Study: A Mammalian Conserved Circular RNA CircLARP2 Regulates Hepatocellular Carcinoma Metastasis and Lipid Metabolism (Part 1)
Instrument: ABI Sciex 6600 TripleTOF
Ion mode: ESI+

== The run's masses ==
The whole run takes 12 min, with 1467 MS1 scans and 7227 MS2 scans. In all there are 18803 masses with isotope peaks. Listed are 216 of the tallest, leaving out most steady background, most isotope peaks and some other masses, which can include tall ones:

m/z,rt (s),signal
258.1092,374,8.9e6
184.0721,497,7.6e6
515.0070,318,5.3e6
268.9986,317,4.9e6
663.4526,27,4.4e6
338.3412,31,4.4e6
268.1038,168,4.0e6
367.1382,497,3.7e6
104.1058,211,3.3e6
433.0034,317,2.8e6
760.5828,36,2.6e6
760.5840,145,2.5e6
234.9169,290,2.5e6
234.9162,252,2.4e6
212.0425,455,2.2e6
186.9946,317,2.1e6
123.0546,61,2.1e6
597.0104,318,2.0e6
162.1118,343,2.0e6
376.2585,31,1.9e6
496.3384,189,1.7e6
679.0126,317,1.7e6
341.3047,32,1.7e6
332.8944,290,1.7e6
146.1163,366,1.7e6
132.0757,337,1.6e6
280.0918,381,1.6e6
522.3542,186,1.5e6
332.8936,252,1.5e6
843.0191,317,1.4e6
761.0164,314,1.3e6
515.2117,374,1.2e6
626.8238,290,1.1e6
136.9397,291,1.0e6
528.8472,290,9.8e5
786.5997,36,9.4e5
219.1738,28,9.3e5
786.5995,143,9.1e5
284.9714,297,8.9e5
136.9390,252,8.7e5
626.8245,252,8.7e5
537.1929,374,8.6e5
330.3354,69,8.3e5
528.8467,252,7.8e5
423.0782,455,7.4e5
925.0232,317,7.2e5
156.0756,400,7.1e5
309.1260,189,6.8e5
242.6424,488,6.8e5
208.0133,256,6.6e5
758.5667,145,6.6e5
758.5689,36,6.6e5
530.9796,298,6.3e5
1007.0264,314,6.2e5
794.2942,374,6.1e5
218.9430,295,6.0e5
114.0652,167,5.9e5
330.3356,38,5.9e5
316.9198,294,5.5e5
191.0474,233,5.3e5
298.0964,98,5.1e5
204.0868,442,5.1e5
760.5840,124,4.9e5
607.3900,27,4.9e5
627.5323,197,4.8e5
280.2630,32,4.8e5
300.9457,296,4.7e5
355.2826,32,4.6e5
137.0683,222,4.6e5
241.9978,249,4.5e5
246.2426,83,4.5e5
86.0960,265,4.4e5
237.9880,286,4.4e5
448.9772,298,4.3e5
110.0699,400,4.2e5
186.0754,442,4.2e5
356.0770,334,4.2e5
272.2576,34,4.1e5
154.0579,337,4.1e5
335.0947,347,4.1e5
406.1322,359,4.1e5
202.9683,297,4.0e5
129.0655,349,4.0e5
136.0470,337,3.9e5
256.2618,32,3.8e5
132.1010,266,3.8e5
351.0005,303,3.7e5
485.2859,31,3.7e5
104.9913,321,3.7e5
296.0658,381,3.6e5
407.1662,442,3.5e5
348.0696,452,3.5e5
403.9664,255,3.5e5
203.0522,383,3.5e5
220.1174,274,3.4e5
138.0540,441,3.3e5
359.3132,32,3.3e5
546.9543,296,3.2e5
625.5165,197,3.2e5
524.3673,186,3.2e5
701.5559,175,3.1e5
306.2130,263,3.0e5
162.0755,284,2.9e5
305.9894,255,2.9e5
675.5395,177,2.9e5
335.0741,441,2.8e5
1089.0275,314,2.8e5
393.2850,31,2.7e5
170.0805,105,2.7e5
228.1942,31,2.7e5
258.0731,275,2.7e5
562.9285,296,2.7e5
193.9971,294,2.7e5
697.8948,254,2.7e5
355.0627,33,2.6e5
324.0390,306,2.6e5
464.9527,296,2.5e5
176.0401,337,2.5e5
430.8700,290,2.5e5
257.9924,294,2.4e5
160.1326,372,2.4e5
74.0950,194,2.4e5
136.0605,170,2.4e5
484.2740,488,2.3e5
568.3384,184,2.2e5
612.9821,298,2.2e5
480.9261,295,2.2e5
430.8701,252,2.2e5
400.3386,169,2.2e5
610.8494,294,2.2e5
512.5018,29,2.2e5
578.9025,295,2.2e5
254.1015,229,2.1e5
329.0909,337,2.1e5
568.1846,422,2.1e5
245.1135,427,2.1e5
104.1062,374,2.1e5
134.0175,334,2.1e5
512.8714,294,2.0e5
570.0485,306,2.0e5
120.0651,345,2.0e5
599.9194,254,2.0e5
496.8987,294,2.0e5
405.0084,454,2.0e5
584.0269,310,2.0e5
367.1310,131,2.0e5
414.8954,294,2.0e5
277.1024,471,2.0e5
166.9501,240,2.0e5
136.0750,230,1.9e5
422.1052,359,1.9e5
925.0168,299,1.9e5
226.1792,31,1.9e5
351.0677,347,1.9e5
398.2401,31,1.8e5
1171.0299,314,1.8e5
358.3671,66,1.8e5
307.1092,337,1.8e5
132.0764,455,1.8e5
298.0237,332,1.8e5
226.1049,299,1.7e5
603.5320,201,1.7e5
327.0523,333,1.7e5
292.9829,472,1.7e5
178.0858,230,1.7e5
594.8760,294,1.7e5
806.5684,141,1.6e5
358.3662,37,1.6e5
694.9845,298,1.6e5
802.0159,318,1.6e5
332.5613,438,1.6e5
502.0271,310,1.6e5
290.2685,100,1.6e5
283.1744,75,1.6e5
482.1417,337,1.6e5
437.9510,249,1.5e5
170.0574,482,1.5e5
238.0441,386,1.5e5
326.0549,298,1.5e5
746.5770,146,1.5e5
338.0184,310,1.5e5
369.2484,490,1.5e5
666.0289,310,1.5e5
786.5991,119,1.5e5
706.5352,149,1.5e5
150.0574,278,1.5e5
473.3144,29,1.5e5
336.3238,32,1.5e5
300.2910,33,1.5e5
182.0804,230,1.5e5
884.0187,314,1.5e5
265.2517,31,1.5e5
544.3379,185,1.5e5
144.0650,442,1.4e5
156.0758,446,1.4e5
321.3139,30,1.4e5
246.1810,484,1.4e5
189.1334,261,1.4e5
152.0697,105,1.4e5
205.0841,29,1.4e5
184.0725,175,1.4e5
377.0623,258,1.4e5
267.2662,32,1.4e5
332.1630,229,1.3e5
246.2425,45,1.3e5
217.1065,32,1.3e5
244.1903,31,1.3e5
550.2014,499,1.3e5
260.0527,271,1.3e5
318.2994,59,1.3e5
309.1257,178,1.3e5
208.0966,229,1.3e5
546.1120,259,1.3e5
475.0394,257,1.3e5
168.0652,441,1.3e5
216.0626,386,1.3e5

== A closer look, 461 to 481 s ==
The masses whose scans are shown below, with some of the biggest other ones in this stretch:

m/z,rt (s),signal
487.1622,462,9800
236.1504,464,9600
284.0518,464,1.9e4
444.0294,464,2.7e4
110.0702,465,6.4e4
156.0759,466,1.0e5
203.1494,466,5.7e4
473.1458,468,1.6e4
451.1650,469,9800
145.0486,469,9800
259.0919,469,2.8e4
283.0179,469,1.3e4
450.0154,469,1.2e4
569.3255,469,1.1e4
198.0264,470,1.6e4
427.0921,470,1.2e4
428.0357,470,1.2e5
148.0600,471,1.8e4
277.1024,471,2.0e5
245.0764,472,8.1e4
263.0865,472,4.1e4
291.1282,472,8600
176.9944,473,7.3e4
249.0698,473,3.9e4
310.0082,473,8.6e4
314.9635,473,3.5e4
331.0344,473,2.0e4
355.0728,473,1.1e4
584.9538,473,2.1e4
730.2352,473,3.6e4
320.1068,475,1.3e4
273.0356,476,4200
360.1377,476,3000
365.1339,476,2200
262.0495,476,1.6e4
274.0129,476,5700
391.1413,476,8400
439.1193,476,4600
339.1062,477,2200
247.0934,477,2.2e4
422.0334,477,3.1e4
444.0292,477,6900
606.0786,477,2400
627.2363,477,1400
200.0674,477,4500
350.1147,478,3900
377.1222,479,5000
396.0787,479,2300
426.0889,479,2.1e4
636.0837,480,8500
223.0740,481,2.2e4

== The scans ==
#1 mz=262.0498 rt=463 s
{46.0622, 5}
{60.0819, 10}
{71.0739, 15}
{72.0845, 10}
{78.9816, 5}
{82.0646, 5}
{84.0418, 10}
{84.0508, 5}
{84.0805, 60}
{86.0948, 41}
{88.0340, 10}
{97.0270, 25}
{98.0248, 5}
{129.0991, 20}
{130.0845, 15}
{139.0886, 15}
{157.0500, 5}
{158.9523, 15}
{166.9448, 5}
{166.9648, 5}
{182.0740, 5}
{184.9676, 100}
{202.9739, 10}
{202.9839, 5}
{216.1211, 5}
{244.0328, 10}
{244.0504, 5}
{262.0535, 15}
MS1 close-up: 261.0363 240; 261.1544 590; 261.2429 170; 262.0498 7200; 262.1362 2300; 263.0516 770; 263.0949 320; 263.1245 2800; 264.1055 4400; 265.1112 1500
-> Low-mass fragments fit 84.0805 C5H10N+, 82.0646 C5H8N+, 60.0819 C3H10N+. Commonly read as 84.0805 (lysine or pipecolate immonium), though other structures fit.

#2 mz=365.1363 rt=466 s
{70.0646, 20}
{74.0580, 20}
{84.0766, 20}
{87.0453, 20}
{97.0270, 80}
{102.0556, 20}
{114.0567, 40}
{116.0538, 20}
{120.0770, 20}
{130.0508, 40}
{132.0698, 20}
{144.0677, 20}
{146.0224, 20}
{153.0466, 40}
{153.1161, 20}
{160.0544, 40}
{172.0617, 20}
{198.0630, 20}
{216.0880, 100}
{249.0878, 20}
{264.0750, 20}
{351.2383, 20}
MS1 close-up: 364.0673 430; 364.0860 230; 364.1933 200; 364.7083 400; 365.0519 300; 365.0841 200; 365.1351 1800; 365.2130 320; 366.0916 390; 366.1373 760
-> Low-mass fragments fit 102.0556 C4H8NO2+, 70.0646 C4H8N+. Commonly read as 70.0646 (proline immonium), though other structures fit. The spectrum may be mixed.

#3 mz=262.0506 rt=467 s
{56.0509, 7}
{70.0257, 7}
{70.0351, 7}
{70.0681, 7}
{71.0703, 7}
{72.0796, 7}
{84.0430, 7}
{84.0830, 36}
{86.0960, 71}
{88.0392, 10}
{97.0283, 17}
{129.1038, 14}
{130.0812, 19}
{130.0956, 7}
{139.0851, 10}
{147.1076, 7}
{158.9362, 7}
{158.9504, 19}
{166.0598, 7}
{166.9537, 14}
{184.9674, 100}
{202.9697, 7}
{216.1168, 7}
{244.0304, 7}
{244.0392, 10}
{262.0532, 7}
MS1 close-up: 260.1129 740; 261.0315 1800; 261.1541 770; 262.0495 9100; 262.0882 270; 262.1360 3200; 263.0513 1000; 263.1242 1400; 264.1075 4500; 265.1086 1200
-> Precursor loses H2O to 244.0392. Low-mass fragments fit 88.0392 C3H6NO2+.

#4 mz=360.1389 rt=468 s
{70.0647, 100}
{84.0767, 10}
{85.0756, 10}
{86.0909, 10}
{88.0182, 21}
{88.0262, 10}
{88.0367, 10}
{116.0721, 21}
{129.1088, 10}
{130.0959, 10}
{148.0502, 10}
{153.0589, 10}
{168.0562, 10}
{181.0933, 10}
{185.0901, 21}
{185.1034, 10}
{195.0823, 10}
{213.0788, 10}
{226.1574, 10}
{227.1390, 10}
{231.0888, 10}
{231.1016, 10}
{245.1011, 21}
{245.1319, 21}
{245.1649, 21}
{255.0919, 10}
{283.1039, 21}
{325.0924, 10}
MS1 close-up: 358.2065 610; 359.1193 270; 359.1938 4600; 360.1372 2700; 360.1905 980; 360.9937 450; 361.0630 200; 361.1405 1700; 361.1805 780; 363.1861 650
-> Low-mass fragments fit 85.0756 C4H9N2+, 70.0647 C4H8N+. Commonly read as 70.0647 (proline immonium), though other structures fit.

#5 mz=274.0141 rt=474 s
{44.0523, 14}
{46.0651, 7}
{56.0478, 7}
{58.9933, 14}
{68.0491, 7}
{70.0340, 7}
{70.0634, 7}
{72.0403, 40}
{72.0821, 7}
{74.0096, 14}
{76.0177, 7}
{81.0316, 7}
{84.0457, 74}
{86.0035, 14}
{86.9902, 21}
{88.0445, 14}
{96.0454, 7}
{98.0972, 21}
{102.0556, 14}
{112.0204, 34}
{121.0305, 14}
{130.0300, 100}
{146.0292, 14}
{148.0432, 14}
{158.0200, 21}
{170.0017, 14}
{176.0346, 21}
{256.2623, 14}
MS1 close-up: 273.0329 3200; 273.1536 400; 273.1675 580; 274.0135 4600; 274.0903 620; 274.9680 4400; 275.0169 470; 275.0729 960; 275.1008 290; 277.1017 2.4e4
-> Low-mass fragments fit 96.0454 C5H6NO+, 68.0491 C4H6N+, 46.0651 C2H8N+.

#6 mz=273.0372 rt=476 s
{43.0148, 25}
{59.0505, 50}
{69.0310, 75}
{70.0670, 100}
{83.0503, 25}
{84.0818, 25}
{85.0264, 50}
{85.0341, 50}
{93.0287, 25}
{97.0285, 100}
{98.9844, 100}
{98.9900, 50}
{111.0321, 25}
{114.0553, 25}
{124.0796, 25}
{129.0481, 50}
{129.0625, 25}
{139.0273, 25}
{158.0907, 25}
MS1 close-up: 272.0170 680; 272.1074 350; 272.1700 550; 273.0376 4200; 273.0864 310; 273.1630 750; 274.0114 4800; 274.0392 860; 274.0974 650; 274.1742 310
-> Low-mass fragments fit 114.0553 C5H8NO2+, 83.0503 C5H7O+.

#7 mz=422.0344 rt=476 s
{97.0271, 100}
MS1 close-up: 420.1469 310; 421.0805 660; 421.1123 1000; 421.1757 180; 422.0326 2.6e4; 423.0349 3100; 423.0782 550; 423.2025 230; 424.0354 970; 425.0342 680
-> [M+NH4]+ of C9H14N2O12P2, probably Uridine 5'-diphosphate, O=c1ccn(C2OC(COP(=O)(O)OP(=O)(O)O)C(O)C2O)c(=O)[nH]1. Class: Pyrimidine nucleotides.
Candidates for C9H14N2O12P2 [M+NH4]+, with the chance of each:
  Uridine 5'-diphosphate, O=c1ccn(C2OC(COP(=O)(O)OP(=O)(O)O)C(O)C2O)c(=O)[nH]1 0.88
  not listed 0.12

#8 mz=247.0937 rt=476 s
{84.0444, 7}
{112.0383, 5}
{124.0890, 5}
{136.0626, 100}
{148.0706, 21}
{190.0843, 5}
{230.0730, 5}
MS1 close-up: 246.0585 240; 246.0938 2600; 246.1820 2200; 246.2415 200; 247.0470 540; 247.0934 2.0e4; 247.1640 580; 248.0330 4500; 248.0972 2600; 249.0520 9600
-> Ion formula probably C10H11N6O2+.
Annotated peaks:
  84.0444: C4H6NO+
  112.0383: C5H6NO2+

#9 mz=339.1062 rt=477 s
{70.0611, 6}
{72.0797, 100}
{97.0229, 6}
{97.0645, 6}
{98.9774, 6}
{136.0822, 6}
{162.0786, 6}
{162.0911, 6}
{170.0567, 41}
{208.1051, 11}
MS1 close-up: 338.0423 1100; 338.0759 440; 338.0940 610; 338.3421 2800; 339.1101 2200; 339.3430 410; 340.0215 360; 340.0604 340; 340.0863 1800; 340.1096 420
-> Ion formula probably C8H25N2O8P2+. This ion alone may not settle the call.
Annotated peaks:
  72.0797: C4H10N+
  97.0645: C6H9O+
  170.0567: C4H13NO4P+

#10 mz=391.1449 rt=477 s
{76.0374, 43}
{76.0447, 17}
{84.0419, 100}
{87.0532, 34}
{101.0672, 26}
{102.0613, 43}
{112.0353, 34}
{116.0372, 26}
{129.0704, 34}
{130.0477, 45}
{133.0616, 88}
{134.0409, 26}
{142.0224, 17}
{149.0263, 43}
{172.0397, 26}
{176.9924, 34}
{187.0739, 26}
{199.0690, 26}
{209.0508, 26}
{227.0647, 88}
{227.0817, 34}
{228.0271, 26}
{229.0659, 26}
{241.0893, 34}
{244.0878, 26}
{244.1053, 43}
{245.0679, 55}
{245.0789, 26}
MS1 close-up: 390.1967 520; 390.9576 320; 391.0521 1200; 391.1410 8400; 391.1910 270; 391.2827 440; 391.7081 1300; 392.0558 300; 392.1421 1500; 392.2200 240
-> Low-mass fragments fit 129.0704 C10H9+.

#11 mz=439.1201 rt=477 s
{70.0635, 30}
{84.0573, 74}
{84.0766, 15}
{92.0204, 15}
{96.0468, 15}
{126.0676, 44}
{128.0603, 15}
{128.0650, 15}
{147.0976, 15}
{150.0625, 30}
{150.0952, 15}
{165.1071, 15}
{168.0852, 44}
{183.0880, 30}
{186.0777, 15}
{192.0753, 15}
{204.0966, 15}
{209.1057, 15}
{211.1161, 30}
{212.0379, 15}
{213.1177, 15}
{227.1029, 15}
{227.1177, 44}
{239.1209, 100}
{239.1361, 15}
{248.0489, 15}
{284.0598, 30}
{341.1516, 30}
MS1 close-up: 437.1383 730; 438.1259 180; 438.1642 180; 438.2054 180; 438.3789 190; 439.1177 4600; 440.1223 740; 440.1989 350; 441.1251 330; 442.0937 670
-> Formula candidates: C16H27N2O8S2+ 0.14.

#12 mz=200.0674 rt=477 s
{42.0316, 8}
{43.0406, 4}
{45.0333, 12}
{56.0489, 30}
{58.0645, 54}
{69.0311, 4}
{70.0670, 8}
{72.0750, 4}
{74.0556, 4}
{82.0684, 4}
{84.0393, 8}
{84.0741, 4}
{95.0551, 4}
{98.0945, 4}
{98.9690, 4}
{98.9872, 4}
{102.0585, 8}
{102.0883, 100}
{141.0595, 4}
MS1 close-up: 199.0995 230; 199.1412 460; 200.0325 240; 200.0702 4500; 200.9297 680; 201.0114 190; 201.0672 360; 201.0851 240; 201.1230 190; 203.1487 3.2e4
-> Low-mass fragments fit 58.0645 C3H8N+, 56.0489 C3H6N+, 45.0333 C2H5O+.

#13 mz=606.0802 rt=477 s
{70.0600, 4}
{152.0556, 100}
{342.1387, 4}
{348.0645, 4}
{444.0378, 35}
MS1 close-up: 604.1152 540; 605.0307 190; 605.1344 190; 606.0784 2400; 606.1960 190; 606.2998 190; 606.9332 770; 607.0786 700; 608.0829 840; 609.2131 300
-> [M+H]+ of C16H25N5O16P2; a weak lead is Guanosine diphosphate mannose, Nc1nc2c(ncn2C2OC(COP(=O)(O)OP(=O)(O)OC3OC(CO)C(O)C(O)C3O)C(O)C2O)c(=O)[nH]1 or something close to it.

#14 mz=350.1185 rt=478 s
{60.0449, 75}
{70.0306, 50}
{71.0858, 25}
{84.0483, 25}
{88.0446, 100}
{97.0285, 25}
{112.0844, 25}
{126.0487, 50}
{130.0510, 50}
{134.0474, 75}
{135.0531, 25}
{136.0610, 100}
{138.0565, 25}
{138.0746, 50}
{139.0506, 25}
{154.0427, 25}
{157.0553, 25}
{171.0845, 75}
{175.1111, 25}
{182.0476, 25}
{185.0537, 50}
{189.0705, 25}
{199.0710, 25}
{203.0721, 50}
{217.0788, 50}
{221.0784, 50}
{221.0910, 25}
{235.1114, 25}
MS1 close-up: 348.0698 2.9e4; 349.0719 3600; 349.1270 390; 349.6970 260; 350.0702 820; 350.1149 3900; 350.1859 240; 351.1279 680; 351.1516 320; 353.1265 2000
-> Low-mass fragments fit 71.0858 C5H11+, 60.0449 C2H6NO+.

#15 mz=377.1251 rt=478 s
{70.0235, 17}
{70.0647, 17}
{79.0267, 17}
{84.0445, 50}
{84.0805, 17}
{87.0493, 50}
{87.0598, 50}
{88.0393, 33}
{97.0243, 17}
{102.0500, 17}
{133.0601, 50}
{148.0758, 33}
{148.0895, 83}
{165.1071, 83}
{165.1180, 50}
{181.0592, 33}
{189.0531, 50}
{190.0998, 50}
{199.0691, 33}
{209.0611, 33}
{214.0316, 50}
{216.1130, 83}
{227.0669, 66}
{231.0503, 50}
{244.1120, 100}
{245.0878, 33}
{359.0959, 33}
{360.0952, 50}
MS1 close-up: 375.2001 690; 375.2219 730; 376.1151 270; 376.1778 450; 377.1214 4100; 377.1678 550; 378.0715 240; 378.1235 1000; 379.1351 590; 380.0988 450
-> Low-mass fragments fit 88.0393 C3H6NO2+, 84.0805 C5H10N+, 84.0445 C4H6NO+, 70.0647 C4H8N+. Commonly read as 84.0805 (lysine or pipecolate immonium), 84.0445 (glutamate or glutamine fragment), 70.0647 (proline immonium), though other structures fit.

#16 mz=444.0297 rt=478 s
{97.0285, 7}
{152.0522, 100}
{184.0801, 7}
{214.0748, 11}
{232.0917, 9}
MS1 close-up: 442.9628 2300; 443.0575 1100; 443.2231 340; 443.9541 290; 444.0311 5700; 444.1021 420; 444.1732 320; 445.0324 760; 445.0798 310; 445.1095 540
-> [M+H]+ of C10H15N5O11P2; best candidate, uncertain: Guanosine diphosphate, Nc1nc(=O)c2ncn(C3OC(COP(=O)(O)OP(=O)(O)O)C(O)C3O)c2[nH]1.

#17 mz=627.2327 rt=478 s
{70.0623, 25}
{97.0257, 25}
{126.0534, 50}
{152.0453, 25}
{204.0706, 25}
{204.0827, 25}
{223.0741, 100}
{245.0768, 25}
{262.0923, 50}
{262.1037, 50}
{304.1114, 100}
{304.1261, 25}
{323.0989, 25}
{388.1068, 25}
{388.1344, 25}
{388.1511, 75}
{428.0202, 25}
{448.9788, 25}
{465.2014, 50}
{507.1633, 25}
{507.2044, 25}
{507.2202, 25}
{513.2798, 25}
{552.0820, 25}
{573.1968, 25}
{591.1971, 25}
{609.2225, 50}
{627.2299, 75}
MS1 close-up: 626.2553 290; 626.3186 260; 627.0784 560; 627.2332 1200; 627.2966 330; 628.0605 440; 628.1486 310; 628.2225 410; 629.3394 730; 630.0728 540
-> Formula candidates: C23H39N4O16+ 0.18. Precursor loses H2O to 609.2225. The spectrum may be mixed.

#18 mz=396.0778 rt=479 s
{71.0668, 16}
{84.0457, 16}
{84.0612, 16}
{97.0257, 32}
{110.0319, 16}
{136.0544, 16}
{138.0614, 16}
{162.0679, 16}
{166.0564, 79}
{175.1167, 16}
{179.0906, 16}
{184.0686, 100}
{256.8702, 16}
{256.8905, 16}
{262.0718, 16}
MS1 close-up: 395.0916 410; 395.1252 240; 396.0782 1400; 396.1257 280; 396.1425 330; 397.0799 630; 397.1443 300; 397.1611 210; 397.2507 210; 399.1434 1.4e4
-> No annotation.

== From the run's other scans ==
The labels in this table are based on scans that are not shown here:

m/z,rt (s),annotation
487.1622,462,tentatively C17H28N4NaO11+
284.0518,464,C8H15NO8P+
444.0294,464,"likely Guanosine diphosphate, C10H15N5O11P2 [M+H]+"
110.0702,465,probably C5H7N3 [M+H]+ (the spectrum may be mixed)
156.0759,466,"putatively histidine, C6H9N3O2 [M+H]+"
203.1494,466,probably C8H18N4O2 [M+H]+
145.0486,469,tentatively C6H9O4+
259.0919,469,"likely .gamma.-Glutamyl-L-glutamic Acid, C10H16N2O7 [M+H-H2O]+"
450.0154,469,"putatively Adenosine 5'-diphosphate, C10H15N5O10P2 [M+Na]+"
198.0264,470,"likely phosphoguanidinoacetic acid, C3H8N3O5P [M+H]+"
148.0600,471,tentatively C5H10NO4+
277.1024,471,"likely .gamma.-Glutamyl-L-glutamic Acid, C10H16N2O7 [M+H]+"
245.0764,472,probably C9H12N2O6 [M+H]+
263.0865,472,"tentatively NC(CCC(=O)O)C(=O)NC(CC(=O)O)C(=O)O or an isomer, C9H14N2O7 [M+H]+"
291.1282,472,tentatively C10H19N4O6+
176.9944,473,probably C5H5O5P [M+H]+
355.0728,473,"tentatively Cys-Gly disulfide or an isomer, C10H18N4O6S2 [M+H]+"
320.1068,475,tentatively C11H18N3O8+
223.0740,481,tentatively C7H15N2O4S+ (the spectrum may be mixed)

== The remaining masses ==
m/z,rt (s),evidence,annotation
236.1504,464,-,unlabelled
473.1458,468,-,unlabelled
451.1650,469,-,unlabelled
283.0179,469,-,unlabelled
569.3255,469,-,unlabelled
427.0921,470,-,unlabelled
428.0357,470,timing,probably [M+H]+ of the molecule that gives 450.0154 (putatively Adenosine 5'-diphosphate)
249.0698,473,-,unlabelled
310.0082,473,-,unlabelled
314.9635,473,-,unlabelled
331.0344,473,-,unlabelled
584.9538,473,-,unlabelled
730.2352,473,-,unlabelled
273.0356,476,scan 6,unlabelled
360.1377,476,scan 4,unlabelled
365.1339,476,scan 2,unlabelled
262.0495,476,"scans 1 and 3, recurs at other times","unlabelled (perhaps background, or a peak's tail)"
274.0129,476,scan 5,unlabelled
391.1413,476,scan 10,unlabelled
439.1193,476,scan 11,unlabelled
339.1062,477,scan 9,tentatively C8H25N2O8P2+
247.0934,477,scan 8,tentatively C10H11N6O2+
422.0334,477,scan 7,"likely Uridine 5'-diphosphate, C9H14N2O12P2 [M+NH4]+"
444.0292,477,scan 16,"tentatively Guanosine diphosphate, C10H15N5O11P2 [M+H]+"
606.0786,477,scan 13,"tentatively Guanosine diphosphate mannose or an isomer, C16H25N5O16P2 [M+H]+"
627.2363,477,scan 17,unlabelled
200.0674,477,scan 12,unlabelled
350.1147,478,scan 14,unlabelled
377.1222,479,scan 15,unlabelled
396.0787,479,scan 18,unlabelled
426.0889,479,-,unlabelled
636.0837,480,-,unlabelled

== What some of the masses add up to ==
- At 469 s, 2 masses probably come from one molecule, putatively Adenosine 5'-diphosphate (C10H15N5O10P2): 450.0154 [M+Na]+ and 428.0357 [M+H]+.